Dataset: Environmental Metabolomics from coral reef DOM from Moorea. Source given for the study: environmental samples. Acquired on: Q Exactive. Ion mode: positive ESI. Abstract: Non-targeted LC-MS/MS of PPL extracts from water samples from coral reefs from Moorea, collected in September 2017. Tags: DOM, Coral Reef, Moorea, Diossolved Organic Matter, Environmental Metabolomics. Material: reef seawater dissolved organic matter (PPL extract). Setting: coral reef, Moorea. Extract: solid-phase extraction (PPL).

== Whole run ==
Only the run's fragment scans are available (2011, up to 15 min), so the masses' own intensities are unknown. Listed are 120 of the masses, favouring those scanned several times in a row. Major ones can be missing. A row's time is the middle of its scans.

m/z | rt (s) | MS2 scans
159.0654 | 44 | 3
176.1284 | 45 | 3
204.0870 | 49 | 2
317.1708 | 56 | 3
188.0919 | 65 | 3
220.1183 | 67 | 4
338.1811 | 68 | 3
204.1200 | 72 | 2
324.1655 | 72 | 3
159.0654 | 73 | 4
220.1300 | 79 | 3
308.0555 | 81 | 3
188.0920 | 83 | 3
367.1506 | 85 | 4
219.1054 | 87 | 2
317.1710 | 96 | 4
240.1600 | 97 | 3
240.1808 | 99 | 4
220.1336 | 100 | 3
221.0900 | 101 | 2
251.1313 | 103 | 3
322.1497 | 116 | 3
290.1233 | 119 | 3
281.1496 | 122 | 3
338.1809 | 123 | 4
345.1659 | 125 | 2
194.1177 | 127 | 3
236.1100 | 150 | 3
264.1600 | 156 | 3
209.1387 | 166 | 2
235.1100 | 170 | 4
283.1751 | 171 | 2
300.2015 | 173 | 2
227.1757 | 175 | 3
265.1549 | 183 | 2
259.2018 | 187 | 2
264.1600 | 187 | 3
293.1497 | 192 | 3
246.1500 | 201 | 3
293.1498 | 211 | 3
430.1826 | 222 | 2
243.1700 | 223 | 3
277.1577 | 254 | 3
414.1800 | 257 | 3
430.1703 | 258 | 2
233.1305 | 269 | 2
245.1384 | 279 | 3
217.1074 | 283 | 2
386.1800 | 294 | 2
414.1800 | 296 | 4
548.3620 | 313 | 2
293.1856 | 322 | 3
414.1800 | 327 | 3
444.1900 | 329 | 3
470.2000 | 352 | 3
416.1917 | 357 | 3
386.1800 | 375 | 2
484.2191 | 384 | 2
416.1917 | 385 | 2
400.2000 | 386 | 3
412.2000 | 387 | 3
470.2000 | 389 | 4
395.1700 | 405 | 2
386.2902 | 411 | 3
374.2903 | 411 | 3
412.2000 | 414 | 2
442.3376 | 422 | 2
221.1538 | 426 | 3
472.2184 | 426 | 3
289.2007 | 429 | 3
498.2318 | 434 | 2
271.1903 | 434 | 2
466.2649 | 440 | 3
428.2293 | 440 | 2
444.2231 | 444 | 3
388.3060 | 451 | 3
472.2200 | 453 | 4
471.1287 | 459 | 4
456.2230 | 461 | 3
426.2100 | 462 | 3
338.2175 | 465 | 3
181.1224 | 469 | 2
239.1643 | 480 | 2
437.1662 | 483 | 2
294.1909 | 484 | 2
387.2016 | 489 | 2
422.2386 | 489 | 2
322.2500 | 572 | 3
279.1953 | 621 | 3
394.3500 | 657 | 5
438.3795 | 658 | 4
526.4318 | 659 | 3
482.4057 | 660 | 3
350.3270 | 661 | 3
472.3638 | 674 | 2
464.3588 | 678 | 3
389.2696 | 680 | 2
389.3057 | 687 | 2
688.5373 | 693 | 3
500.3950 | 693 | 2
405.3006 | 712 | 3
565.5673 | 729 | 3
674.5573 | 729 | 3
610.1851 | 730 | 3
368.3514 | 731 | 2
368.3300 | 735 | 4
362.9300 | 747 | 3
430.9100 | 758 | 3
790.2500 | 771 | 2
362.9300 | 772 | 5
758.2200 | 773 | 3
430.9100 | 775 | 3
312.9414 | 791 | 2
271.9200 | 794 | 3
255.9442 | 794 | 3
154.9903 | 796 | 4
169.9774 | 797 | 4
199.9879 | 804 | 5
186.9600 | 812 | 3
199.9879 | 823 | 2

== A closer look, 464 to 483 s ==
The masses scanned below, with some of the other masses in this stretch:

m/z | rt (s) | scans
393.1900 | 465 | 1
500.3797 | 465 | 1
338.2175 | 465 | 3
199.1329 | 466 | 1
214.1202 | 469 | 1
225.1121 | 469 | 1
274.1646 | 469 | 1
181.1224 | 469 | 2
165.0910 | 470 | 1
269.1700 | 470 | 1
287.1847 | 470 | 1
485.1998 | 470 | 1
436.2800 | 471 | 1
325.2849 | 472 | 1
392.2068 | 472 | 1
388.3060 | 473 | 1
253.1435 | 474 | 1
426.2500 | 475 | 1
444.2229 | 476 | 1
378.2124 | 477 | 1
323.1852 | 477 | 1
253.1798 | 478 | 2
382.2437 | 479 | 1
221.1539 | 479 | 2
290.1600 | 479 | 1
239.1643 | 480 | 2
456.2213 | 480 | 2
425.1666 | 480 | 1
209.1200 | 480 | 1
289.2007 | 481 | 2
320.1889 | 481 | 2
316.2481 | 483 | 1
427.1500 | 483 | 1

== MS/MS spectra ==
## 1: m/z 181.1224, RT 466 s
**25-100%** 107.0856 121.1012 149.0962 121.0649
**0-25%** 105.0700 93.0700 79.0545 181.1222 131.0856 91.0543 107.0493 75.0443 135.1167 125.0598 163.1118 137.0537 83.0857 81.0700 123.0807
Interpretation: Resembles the [M+H-H2O]+ spectrum of Methyl jasmonate (CCC=CCC1C(=O)CCC1CC(=O)OC, m/z 207.1380); the precursor differs by -C2H2. That gives C11H17O2+. The scaffold is a hypothesis.
Assigned peaks: 181.1222: C11H17O2+ precursor; 163.1118: C11H15O+ loss of H2O; 149.0962: C10H13O+ loss of CH4O; 131.0856: C10H11+; 125.0598: C7H9O2+ loss of C4H8; 121.1012: C9H13+ loss of C2H4O2; 107.0856: C8H11+ loss of C3H6O2; 107.0493: C7H7O+ loss of C4H10O; 105.0700: C8H9+ loss of C3H8O2; 93.0700: C7H9+ loss of C4H8O2; 91.0543: C7H7+ loss of C4H10O2; 81.0700: C6H9+ loss of C5H8O2; 79.0545: C6H7+ loss of C5H10O2

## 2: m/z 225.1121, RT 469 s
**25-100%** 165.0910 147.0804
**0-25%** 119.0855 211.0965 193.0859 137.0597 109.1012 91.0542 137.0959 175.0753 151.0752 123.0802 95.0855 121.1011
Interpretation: Ion formula C12H17O4+; adduct and structure open. Confidence 1.00.
Assigned peaks: 211.0965: C11H15O4+ loss of CH2; 193.0859: C11H13O3+ loss of CH4O; 165.0910: C10H13O2+ loss of C2H4O2; 147.0804: C10H11O+ loss of C2H6O3; 137.0597: C8H9O2+ loss of C4H8O2; 119.0855: C9H11+ loss of C3H6O4

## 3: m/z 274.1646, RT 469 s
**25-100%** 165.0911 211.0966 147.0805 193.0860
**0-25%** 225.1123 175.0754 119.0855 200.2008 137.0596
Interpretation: Likely formula C13H20O5 ([M+NH4]+, ion C13H24NO5+). Confidence 0.99.
Assigned peaks: 225.1123: C12H17O4+; 211.0966: C11H15O4+; 193.0860: C11H13O3+; 165.0911: C10H13O2+; 147.0805: C10H11O+

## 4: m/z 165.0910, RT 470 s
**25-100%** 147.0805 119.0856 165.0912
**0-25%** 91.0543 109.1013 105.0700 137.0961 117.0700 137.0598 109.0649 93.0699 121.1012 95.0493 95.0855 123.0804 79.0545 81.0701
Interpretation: Ion formula C10H13O2+; adduct and structure open. Confidence 1.00.
Assigned peaks: 165.0912: C10H13O2+ precursor; 147.0805: C10H11O+ loss of H2O; 119.0856: C9H11+ loss of CH2O2; 91.0543: C7H7+ loss of C3H6O2

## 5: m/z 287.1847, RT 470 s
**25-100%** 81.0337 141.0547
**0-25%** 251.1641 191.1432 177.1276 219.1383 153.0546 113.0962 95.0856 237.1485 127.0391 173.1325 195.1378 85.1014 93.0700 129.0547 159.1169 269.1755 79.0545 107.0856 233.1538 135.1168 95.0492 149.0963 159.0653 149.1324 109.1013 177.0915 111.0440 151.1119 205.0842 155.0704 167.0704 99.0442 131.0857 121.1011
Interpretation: Ion formula C15H27O5+; adduct and structure open. Another ion of the same compound would help confirm this. Confidence 0.91.
Assigned peaks: 269.1755: C15H25O4+ loss of H2O; 251.1641: C15H23O3+ loss of 2 H2O; 237.1485: C14H21O3+; 219.1383: C14H19O2+; 195.1378: C12H19O2+ loss of C3H8O3; 191.1432: C13H19O+; 177.1276: C12H17O+; 173.1325: C13H17+; 159.1169: C12H15+; 153.0546: C8H9O3+; 141.0547: C7H9O3+ loss of C8H18O2; 129.0547: C6H9O3+ loss of C9H18O2; 127.0391: C6H7O3+ loss of C9H20O2; 113.0962: C7H13O+ loss of C8H14O4; 107.0856: C8H11+ loss of C7H16O5; 95.0856: C7H11+ loss of C8H16O5; 93.0700: C7H9+ loss of C8H18O5; 85.1014: C6H13+; 81.0337: C5H5O+; 79.0545: C6H7+

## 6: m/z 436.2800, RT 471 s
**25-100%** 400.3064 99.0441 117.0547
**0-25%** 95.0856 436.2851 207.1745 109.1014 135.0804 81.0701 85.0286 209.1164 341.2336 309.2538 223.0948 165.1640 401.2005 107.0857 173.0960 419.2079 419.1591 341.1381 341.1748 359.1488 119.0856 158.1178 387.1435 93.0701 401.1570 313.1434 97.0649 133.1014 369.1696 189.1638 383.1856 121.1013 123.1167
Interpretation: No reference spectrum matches. Formula: undetermined. Fragments with one fitting formula: 117.0547 C5H9O3+, 109.1014 C8H13+, 99.0441 C5H7O2+, 95.0856 C7H11+.

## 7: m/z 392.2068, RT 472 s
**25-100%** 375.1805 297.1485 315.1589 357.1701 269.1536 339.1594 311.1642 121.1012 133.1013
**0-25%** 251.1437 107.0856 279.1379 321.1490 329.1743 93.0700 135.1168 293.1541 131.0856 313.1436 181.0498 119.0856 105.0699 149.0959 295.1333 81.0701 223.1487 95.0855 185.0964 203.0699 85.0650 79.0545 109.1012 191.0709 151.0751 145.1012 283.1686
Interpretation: Likely formula C21H26O6 ([M+NH4]+, ion C21H30NO6+). Confidence 0.99.
Assigned peaks: 375.1805: C21H27O6+ loss of NH3; 357.1701: C21H25O5+ loss of H2O + NH3; 339.1594: C21H23O4+ loss of 2 H2O + NH3; 329.1743: C20H25O4+ loss of CH5NO2; 321.1490: C21H21O3+; 315.1589: C19H23O4+ loss of C2H7NO2; 313.1436: C19H21O4+; 311.1642: C20H23O3+; 297.1485: C19H21O3+; 295.1333: C19H19O3+; 293.1541: C20H21O2+; 283.1686: C19H23O2+ loss of C2H7NO4; 279.1379: C19H19O2+; 269.1536: C18H21O2+ loss of C3H9NO4; 251.1437: C18H19O+; 223.1487: C17H19+ loss of C4H11NO6; 203.0699: C12H11O3+ loss of C9H19NO3; 191.0709: C11H11O3+; 185.0964: C13H13O+; 181.0498: C9H9O4+; 151.0751: C9H11O2+; 149.0959: C10H13O+; 145.1012: C11H13+; 135.1168: C10H15+; 133.1013: C10H13+; 131.0856: C10H11+; 121.1012: C9H13+; 119.0856: C9H11+; 109.1012: C8H13+; 107.0856: C8H11+; 105.0699: C8H9+; 95.0855: C7H11+; 93.0700: C7H9+; 85.0650: C5H9O+; 81.0701: C6H9+; 79.0545: C6H7+

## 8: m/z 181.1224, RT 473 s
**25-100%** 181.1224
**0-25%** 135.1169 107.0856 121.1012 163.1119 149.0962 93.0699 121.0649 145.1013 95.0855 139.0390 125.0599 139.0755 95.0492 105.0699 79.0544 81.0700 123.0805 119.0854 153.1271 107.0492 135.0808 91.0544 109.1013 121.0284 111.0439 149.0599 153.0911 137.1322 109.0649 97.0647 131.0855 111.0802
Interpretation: Ion formula C11H17O2+; adduct and structure open. Confidence 1.00. Likely class: Benzofurans.
Assigned peaks: 181.1224: C11H17O2+ precursor; 163.1119: C11H15O+ loss of H2O; 153.1271: C10H17O+ loss of CO; 153.0911: C9H13O2+ loss of C2H4; 149.0962: C10H13O+ loss of CH4O; 145.1013: C11H13+ loss of 2 H2O; 139.0755: C8H11O2+ loss of C3H6; 137.1322: C10H17+ loss of CO2; 135.1169: C10H15+ loss of CH2O2; 135.0808: C9H11O+ loss of C2H6O; 125.0599: C7H9O2+ loss of C4H8; 123.0805: C8H11O+ loss of C3H6O; 121.1012: C9H13+ loss of C2H4O2; 121.0649: C8H9O+ loss of C3H8O; 119.0854: C9H11+ loss of C2H6O2; 111.0439: C6H7O2+ loss of C5H10; 109.1013: C8H13+ loss of C3H4O2; 109.0649: C7H9O+ loss of C4H8O; 107.0856: C8H11+ loss of C3H6O2; 107.0492: C7H7O+ loss of C4H10O; 105.0699: C8H9+ loss of C3H8O2; 95.0855: C7H11+ loss of C4H6O2; 95.0492: C6H7O+ loss of C5H10O; 93.0699: C7H9+ loss of C4H8O2; 91.0544: C7H7+ loss of C4H10O2; 81.0700: C6H9+ loss of C5H8O2; 79.0544: C6H7+ loss of C5H10O2

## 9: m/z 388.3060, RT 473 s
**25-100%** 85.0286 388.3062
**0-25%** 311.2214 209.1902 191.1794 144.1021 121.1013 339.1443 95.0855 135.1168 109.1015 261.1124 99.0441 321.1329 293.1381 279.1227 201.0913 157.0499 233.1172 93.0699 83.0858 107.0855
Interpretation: Fragments are those of a acylcarnitine. Mass fits CAR 14:0;O, C21H41NO5, as [M+H]+.
Assigned peaks: 388.3062: C21H42NO5+ precursor; 311.2214: C18H31O4+; 209.1902: C14H25O+ loss of C7H17NO4; 191.1794: C14H23+; 85.0286: C4H5O2+

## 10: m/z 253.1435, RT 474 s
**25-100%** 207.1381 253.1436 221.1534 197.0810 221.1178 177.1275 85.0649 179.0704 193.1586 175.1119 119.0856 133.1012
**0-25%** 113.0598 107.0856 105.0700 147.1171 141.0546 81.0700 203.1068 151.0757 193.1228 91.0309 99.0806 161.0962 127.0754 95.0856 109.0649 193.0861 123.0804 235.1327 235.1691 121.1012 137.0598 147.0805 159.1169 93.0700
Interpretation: Likely formula C14H20O4 ([M+H]+, ion C14H21O4+). Confidence 0.84.
Assigned peaks: 253.1436: C14H21O4+ precursor; 235.1327: C14H19O3+ loss of H2O; 221.1178: C13H17O3+ loss of CH4O; 207.1381: C13H19O2+ loss of CH2O2; 203.1068: C13H15O2+; 197.0810: C10H13O4+ loss of C4H8; 193.1228: C12H17O2+ loss of C2H4O2; 193.0861: C11H13O3+ loss of C3H8O; 179.0704: C10H11O3+ loss of C4H10O; 177.1275: C12H17O+ loss of C2H4O3; 175.1119: C12H15O+ loss of C2H6O3; 161.0962: C11H13O+ loss of C3H8O3; 159.1169: C12H15+ loss of C2H6O4; 151.0757: C9H11O2+ loss of C5H10O2; 147.1171: C11H15+ loss of C3H6O4; 147.0805: C10H11O+ loss of C4H10O3; 141.0546: C7H9O3+ loss of C7H12O; 137.0598: C8H9O2+ loss of C6H12O2; 133.1012: C10H13+ loss of C4H8O4; 127.0754: C7H11O2+ loss of C7H10O2; 123.0804: C8H11O+ loss of C6H10O3; 121.1012: C9H13+ loss of C5H8O4; 119.0856: C9H11+ loss of C5H10O4; 113.0598: C6H9O2+ loss of C8H12O2; 109.0649: C7H9O+ loss of C7H12O3; 107.0856: C8H11+ loss of C6H10O4; 105.0700: C8H9+ loss of C6H12O4; 99.0806: C6H11O+ loss of C8H10O3; 95.0856: C7H11+ loss of C7H10O4; 93.0700: C7H9+ loss of C7H12O4; 85.0649: C5H9O+ loss of C9H12O3; 81.0700: C6H9+ loss of C8H12O4

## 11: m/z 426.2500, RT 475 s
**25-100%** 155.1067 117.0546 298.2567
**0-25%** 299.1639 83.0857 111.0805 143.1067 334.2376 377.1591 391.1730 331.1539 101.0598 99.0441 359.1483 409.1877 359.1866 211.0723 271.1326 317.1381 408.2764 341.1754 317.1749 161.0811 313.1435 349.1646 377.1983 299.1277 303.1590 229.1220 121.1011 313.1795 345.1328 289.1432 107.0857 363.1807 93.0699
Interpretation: Likely formula C22H32O7 ([M+NH4]+, ion C22H36NO7+). Confidence 0.93.
Assigned peaks: 363.1807: C20H27O6+; 359.1866: C21H27O5+; 349.1646: C19H25O6+; 341.1754: C21H25O4+; 334.2376: C20H32NO3+ loss of C2H4O4; 331.1539: C19H23O5+; 317.1749: C19H25O4+; 313.1795: C20H25O3+; 313.1435: C19H21O4+; 299.1639: C19H23O3+; 229.1220: C15H17O2+; 161.0811: C7H13O4+; 155.1067: C9H15O2+; 143.1067: C8H15O2+; 121.1011: C9H13+; 117.0546: C5H9O3+; 111.0805: C7H11O+; 107.0857: C8H11+; 101.0598: C5H9O2+; 99.0441: C5H7O2+; 93.0699: C7H9+; 83.0857: C6H11+

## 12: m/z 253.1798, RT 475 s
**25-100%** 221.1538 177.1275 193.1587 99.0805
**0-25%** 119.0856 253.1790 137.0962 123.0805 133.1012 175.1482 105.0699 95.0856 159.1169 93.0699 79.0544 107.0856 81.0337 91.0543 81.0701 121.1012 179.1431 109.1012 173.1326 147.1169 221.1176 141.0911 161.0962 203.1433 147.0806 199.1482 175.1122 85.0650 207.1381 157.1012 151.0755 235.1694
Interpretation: Ion formula C15H25O3+; adduct and structure open. Confidence 1.00.
Assigned peaks: 253.1790: C15H25O3+ precursor; 235.1694: C15H23O2+ loss of H2O; 221.1538: C14H21O2+ loss of CH4O; 207.1381: C13H19O2+ loss of C2H6O; 203.1433: C14H19O+; 199.1482: C15H19+ loss of 3 H2O; 193.1587: C13H21O+ loss of C2H4O2; 179.1431: C12H19O+ loss of C3H6O2; 177.1275: C12H17O+ loss of C3H8O2; 175.1482: C13H19+ loss of C2H6O3; 175.1122: C12H15O+; 173.1326: C13H17+; 159.1169: C12H15+; 157.1012: C12H13+; 151.0755: C9H11O2+ loss of C6H14O; 147.1169: C11H15+ loss of C4H10O3; 141.0911: C8H13O2+ loss of C7H12O; 137.0962: C9H13O+ loss of C6H12O2; 133.1012: C10H13+ loss of C5H12O3; 123.0805: C8H11O+ loss of C7H14O2; 121.1012: C9H13+ loss of C6H12O3; 119.0856: C9H11+ loss of C6H14O3; 109.1012: C8H13+ loss of C7H12O3; 107.0856: C8H11+ loss of C7H14O3; 105.0699: C8H9+ loss of C7H16O3; 99.0805: C6H11O+ loss of C9H14O2; 95.0856: C7H11+ loss of C8H14O3; 93.0699: C7H9+ loss of C8H16O3; 91.0543: C7H7+ loss of C8H18O3; 85.0650: C5H9O+ loss of C10H16O2; 81.0701: C6H9+ loss of C9H16O3; 81.0337: C5H5O+ loss of C10H20O2; 79.0544: C6H7+ loss of C9H18O3

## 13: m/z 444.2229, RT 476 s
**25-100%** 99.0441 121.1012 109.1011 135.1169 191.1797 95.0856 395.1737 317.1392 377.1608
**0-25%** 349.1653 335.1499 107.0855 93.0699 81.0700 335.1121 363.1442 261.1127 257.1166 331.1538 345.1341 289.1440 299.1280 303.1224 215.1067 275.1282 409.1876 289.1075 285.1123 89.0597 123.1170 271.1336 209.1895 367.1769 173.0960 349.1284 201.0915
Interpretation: Likely formula C21H30O9 ([M+NH4]+, ion C21H34NO9+). Confidence 0.97.
Assigned peaks: 377.1608: C20H25O7+; 363.1442: C19H23O7+; 349.1653: C19H25O6+; 349.1284: C18H21O7+; 345.1341: C19H21O6+; 335.1499: C18H23O6+; 331.1538: C19H23O5+; 317.1392: C18H21O5+; 299.1280: C18H19O4+; 215.1067: C14H15O2+; 209.1895: C14H25O+; 201.0915: C13H13O2+; 191.1797: C14H23+; 173.0960: C12H13O+; 135.1169: C10H15+; 123.1170: C9H15+; 121.1012: C9H13+; 109.1011: C8H13+; 107.0855: C8H11+; 99.0441: C5H7O2+; 95.0856: C7H11+; 93.0699: C7H9+; 89.0597: C4H9O2+; 81.0700: C6H9+

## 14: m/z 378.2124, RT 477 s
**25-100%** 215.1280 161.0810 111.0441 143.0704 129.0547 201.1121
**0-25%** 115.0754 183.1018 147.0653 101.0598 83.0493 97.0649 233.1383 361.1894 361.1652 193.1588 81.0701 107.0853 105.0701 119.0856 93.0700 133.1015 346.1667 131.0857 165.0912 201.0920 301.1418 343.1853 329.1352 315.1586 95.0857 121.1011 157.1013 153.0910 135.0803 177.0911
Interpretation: Likely formula C17H28O8 ([M+NH4]+, ion C17H32NO8+). Confidence 1.00. Likely class: Carboxylic acids and derivatives.
Ranked candidates for C17H28O8 [M+NH4]+: COC(=O)CCCCC(=O)OCCCCOC(=O)CCCCC(=O)O (in silico) (0.07); O=C(O)CCCCCC(=O)OCCCCOC(=O)CCCCC(=O)O (in silico) (0.04); none of these (0.89)
Assigned peaks: 233.1383: C11H21O5+ loss of C6H11NO3; 215.1280: C11H19O4+ loss of C6H13NO4; 201.1121: C10H17O4+ loss of C7H15NO4; 183.1018: C10H15O3+ loss of C7H17NO5; 161.0810: C7H13O4+; 147.0653: C6H11O4+; 143.0704: C7H11O3+; 129.0547: C6H9O3+; 115.0754: C6H11O2+; 111.0441: C6H7O2+; 101.0598: C5H9O2+; 97.0649: C6H9O+; 83.0493: C5H7O+

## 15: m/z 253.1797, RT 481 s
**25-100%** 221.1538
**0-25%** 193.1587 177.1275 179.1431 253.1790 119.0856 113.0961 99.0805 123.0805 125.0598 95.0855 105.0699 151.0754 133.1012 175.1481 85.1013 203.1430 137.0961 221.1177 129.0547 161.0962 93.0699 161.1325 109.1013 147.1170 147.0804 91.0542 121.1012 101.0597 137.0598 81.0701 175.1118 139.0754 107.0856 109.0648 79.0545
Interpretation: Ion formula C15H25O3+; adduct and structure open. Confidence 1.00. Likely class: Fatty Acyls.
Assigned peaks: 253.1790: C15H25O3+ precursor; 221.1538: C14H21O2+ loss of CH4O; 203.1430: C14H19O+; 193.1587: C13H21O+ loss of C2H4O2; 179.1431: C12H19O+ loss of C3H6O2; 177.1275: C12H17O+ loss of C3H8O2; 175.1481: C13H19+ loss of C2H6O3; 175.1118: C12H15O+; 161.1325: C12H17+ loss of C3H8O3; 151.0754: C9H11O2+ loss of C6H14O; 147.1170: C11H15+ loss of C4H10O3; 139.0754: C8H11O2+ loss of C7H14O; 137.0961: C9H13O+ loss of C6H12O2; 137.0598: C8H9O2+ loss of C7H16O; 133.1012: C10H13+ loss of C5H12O3; 129.0547: C6H9O3+ loss of C9H16; 125.0598: C7H9O2+ loss of C8H16O; 123.0805: C8H11O+ loss of C7H14O2; 121.1012: C9H13+ loss of C6H12O3; 119.0856: C9H11+ loss of C6H14O3; 113.0961: C7H13O+ loss of C8H12O2; 109.1013: C8H13+ loss of C7H12O3; 109.0648: C7H9O+ loss of C8H16O2; 107.0856: C8H11+ loss of C7H14O3; 105.0699: C8H9+ loss of C7H16O3; 101.0597: C5H9O2+ loss of C10H16O; 99.0805: C6H11O+ loss of C9H14O2; 95.0855: C7H11+ loss of C8H14O3; 93.0699: C7H9+ loss of C8H16O3; 91.0542: C7H7+ loss of C8H18O3; 85.1013: C6H13+ loss of C9H12O3; 81.0701: C6H9+ loss of C9H16O3; 79.0545: C6H7+ loss of C9H18O3

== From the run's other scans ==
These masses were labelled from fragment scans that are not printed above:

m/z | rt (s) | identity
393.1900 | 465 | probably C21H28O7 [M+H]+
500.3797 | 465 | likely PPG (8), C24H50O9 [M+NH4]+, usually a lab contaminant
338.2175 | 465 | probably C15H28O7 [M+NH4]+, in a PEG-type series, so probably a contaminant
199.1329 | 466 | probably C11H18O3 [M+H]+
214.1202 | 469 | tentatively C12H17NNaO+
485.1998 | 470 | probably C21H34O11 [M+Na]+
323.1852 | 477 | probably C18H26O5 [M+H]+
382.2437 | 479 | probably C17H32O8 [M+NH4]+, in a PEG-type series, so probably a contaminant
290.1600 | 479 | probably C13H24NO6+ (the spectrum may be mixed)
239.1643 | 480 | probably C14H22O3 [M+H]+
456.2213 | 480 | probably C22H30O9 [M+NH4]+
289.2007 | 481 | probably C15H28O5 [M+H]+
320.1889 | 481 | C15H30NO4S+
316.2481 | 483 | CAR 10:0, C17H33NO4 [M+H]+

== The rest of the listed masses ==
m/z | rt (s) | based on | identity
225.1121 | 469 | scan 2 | C12H17O4+
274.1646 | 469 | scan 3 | probably C13H20O5 [M+NH4]+
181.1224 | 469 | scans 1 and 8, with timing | probably [M+H-H2O]+ of the molecule that gives 199.1329 (C11H18O3)
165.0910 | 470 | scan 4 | C10H13O2+
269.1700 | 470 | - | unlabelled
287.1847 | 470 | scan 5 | probably C15H27O5+
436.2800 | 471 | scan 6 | unlabelled
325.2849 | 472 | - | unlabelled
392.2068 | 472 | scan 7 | probably C21H26O6 [M+NH4]+
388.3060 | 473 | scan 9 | CAR 14:0;O, C21H41NO5 [M+H]+
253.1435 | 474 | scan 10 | probably C14H20O4 [M+H]+
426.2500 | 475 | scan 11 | probably C22H32O7 [M+NH4]+
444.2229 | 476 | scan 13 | probably C21H30O9 [M+NH4]+
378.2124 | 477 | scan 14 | probably C17H28O8 [M+NH4]+
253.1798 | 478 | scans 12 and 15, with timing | probably [M+H-2H2O]+ of the molecule that gives 289.2007 (C15H28O5)
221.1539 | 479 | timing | probably [M+H-H2O]+ of the molecule that gives 239.1643 (C14H22O3)
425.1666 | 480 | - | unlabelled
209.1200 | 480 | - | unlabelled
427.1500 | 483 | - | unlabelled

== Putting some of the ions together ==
- At 466 s, 2 masses probably come from one molecule, C11H18O3: 199.1329 [M+H]+ and 181.1224 [M+H-H2O]+.
- At 480 s, 2 masses probably come from one molecule, C14H22O3: 239.1643 [M+H]+ and 221.1539 [M+H-H2O]+.
- At 481 s, 2 masses probably come from one molecule, C15H28O5: 289.2007 [M+H]+ and 253.1798 [M+H-2H2O]+.